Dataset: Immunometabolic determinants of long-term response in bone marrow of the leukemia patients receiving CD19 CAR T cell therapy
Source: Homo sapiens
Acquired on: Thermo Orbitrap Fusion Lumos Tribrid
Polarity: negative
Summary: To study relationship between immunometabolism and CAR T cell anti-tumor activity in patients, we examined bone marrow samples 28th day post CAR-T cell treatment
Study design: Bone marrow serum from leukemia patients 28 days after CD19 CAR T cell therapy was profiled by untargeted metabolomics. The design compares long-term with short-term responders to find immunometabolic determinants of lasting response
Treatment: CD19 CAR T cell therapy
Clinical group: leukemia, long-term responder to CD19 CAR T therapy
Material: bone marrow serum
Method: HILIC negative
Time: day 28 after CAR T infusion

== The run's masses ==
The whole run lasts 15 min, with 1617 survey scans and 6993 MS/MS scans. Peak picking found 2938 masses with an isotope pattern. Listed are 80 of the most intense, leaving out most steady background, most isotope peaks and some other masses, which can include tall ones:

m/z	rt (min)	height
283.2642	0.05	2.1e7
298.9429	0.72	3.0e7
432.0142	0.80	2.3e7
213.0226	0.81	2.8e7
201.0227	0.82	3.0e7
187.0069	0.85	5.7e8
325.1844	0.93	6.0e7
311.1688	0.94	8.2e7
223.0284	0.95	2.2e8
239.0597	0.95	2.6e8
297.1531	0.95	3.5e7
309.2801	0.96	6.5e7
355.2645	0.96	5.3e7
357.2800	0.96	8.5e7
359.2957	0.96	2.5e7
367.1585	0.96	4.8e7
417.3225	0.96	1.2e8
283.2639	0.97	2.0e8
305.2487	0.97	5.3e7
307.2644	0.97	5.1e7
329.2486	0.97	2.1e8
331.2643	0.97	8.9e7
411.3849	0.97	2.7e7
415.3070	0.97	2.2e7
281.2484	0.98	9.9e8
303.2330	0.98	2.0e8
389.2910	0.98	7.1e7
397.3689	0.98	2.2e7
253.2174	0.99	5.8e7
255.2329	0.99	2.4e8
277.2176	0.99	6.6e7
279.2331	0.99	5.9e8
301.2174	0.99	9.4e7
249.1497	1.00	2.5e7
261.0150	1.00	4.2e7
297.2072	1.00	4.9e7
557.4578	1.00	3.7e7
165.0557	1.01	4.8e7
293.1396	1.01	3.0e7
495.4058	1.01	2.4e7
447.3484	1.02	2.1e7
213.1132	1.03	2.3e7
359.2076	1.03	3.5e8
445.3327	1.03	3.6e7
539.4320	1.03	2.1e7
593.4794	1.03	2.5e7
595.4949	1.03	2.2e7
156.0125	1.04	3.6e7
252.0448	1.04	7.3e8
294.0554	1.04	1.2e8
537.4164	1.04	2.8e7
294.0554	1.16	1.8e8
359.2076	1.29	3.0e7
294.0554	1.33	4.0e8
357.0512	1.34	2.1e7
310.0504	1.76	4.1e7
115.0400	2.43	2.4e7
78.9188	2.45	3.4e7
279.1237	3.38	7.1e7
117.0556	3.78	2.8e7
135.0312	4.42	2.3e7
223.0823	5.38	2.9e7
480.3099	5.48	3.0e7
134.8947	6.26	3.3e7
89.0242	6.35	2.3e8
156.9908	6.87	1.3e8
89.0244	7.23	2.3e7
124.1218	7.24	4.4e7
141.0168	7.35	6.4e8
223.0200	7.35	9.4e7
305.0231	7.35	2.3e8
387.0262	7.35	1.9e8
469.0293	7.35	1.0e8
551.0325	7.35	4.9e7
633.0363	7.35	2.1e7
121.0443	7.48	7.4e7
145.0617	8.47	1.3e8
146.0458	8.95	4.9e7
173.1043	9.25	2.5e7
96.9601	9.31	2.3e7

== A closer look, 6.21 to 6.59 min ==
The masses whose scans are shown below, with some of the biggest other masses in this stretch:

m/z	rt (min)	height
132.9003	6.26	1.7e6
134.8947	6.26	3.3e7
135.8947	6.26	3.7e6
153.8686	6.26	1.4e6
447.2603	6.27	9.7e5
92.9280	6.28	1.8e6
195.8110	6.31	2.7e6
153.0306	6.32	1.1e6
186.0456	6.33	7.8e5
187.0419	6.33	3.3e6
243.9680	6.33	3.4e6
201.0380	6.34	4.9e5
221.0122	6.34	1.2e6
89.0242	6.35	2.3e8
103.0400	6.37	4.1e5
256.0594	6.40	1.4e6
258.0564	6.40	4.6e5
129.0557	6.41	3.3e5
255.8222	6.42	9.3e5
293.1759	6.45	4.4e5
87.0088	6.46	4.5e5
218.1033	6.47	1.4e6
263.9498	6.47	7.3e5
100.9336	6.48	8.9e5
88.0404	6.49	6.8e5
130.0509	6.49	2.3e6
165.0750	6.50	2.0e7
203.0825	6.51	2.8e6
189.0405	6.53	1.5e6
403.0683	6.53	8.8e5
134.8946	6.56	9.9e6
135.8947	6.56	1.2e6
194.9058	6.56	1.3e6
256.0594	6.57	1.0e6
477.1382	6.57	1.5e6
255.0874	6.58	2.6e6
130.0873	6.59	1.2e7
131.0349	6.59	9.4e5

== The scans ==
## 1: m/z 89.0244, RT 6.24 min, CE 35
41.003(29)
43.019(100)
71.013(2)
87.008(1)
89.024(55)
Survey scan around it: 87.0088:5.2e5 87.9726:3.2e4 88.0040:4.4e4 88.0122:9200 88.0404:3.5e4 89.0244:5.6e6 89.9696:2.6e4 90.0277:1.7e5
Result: The ion is C3H5O3-. Confidence 1.00.
Annotated peaks:
  89.024 C3H5O3- precursor
  43.019 C2H3O-
  41.003 C2HO-

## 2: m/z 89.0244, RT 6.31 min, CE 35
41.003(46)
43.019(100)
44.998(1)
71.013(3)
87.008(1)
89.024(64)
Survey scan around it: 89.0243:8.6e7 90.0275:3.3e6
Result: The ion is C3H5O3-. Confidence 1.00.
Annotated peaks:
  89.024 C3H5O3- precursor
  43.019 C2H3O-
  41.003 C2HO-

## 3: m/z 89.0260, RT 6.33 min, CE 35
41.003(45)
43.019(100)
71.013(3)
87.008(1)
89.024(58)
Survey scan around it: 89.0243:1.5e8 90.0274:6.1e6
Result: The ion is C3H5O3-. Confidence 0.92.
Annotated peaks:
  89.024 C3H5O3- precursor
  43.019 C2H3O-
  41.003 C2HO-

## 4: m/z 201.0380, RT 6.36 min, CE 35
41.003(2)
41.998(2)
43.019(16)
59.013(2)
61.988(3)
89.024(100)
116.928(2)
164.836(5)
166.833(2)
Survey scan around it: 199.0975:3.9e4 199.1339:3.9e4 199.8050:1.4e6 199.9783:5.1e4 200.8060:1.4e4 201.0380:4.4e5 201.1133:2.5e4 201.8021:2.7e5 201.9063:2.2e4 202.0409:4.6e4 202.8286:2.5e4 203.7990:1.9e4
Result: Fragments with one fitting formula: 89.024 C3H5O3-, 43.019 C2H3O-. Often a marker: 89.024 (lactate); isomers are possible.

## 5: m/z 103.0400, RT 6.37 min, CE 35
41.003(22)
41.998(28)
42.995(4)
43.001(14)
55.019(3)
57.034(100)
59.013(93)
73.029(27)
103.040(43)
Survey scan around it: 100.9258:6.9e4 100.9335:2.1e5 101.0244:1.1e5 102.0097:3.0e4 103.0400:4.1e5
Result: The ion is C4H7O3-. Confidence 1.00.
Annotated peaks:
  103.040 C4H7O3- precursor
  73.029 C3H5O2-
  59.013 C2H3O2-
  57.034 C3H5O-
  41.003 C2HO-

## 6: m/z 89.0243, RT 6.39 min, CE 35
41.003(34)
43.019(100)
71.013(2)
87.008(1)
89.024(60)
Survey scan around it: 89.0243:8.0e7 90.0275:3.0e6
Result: The ion is C3H5O3-. Confidence 1.00.
Annotated peaks:
  89.024 C3H5O3- precursor
  43.019 C2H3O-
  41.003 C2HO-

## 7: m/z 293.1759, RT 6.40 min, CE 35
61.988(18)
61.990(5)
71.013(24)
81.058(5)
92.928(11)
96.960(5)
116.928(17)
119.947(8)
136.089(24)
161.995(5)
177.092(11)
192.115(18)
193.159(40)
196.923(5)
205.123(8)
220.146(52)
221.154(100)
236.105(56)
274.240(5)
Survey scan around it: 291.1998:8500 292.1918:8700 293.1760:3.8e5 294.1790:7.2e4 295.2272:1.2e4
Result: The ion is C17H25O4-. Confidence 1.00. Class: Prenol lipids.
Annotated peaks:
  236.105 C13H16O4-•
  221.154 C14H21O2-
  220.146 C14H20O2-•
  205.123 C13H17O2-
  193.159 C13H21O-
  192.115 C12H16O2-•
  177.092 C11H13O2-
  136.089 C9H12O-•
  71.013 C3H3O2-

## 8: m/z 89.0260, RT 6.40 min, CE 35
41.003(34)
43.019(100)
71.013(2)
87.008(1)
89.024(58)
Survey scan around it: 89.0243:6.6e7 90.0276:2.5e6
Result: The ion is C3H5O3-. Confidence 0.92.
Annotated peaks:
  89.024 C3H5O3- precursor
  43.019 C2H3O-
  41.003 C2HO-

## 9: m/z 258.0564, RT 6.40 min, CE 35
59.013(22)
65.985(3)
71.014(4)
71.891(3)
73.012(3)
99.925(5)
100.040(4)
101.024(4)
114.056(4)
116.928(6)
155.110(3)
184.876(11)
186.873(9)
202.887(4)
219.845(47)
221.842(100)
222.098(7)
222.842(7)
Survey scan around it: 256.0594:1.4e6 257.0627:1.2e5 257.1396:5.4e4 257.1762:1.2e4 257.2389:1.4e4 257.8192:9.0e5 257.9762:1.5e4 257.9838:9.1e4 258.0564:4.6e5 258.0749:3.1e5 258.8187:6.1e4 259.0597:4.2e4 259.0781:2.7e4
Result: Tentative composition C8H15ClNO6-. What was isolated is the M+2 isotope of that ion. The spectrum may be mixed.

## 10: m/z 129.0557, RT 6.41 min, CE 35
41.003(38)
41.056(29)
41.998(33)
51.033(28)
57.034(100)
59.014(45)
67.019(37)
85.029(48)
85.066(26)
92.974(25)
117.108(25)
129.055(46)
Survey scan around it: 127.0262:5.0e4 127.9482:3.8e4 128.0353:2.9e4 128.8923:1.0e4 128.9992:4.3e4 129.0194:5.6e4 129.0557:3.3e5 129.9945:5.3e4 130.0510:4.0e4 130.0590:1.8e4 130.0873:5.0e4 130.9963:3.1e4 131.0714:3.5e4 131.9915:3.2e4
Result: The ion is C6H9O3-. Confidence 1.00.
Annotated peaks:
  129.055 C6H9O3- precursor
  85.066 C5H9O-
  85.029 C4H5O2-
  67.019 C4H3O-
  59.014 C2H3O2-
  57.034 C3H5O-
  41.003 C2HO-

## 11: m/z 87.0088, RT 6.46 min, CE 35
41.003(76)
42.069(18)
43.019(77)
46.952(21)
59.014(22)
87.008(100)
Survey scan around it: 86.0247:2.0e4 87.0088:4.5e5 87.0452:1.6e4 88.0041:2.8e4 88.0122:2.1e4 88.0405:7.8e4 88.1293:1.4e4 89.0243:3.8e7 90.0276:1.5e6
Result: The ion is C3H3O3-. Confidence 1.00.
Annotated peaks:
  87.008 C3H3O3- precursor
  59.014 C2H3O2-
  43.019 C2H3O-
  41.003 C2HO-

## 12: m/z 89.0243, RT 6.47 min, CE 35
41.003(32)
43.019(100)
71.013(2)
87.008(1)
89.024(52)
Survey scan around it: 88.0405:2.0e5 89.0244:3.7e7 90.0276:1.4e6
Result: The ion is C3H5O3-. Confidence 1.00.
Annotated peaks:
  89.024 C3H5O3- precursor
  43.019 C2H3O-
  41.003 C2HO-

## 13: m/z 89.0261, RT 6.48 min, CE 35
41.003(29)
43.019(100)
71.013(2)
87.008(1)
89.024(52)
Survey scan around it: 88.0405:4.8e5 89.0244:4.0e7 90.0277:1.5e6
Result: The ion is C3H5O3-. Confidence 0.92.
Annotated peaks:
  89.024 C3H5O3- precursor
  43.019 C2H3O-
  41.003 C2HO-

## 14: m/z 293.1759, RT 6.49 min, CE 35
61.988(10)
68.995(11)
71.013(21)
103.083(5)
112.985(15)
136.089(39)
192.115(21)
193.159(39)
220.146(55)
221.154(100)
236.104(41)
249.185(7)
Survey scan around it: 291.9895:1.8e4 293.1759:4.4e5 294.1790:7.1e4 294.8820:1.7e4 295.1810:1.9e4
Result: The ion is C17H25O4-. Confidence 1.00. Class: Prenol lipids.
Annotated peaks:
  249.185 C16H25O2-
  236.104 C13H16O4-•
  221.154 C14H21O2-
  220.146 C14H20O2-•
  193.159 C13H21O-
  192.115 C12H16O2-•
  136.089 C9H12O-•
  71.013 C3H3O2-

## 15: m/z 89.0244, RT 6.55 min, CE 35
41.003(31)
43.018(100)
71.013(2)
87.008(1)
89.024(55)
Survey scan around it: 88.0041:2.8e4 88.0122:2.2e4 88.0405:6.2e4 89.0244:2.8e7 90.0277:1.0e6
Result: The ion is C3H5O3-. Confidence 1.00.
Annotated peaks:
  89.024 C3H5O3- precursor
  43.018 C2H3O-
  41.003 C2HO-

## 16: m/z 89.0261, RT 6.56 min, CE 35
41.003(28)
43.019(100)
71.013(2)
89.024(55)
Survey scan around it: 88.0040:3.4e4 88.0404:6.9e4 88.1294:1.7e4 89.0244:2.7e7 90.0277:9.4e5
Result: The ion is C3H5O3-. Confidence 0.92.
Annotated peaks:
  89.024 C3H5O3- precursor
  43.019 C2H3O-
  41.003 C2HO-

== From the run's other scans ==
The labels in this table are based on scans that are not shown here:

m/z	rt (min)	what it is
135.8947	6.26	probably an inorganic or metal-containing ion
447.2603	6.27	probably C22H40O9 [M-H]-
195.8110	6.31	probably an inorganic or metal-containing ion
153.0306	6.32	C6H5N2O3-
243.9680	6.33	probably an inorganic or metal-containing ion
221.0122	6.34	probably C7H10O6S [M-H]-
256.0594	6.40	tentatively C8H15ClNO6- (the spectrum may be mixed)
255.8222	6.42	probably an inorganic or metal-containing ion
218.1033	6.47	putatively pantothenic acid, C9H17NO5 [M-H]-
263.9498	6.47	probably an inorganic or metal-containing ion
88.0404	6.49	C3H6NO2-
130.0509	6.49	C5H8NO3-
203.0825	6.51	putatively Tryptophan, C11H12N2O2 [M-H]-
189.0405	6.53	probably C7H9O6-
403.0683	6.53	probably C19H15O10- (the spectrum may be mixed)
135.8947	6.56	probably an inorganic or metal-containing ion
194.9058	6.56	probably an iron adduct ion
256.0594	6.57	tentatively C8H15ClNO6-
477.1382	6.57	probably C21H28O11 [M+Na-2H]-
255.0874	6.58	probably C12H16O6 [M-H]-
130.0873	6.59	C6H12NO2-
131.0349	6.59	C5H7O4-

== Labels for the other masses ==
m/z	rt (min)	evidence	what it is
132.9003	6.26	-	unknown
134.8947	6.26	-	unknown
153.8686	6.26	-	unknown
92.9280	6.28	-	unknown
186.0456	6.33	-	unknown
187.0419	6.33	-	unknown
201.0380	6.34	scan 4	unknown
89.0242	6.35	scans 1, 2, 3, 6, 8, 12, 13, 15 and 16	C3H5O3-
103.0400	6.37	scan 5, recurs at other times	C4H7O3- (perhaps background, or a peak's tail)
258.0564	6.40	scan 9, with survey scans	probably an isotope peak of 256.0594
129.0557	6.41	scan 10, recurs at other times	C6H9O3- (perhaps background, or a peak's tail)
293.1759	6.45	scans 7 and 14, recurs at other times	C17H25O4- (perhaps background, or a peak's tail)
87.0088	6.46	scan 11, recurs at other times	C3H3O3- (perhaps background, or a peak's tail)
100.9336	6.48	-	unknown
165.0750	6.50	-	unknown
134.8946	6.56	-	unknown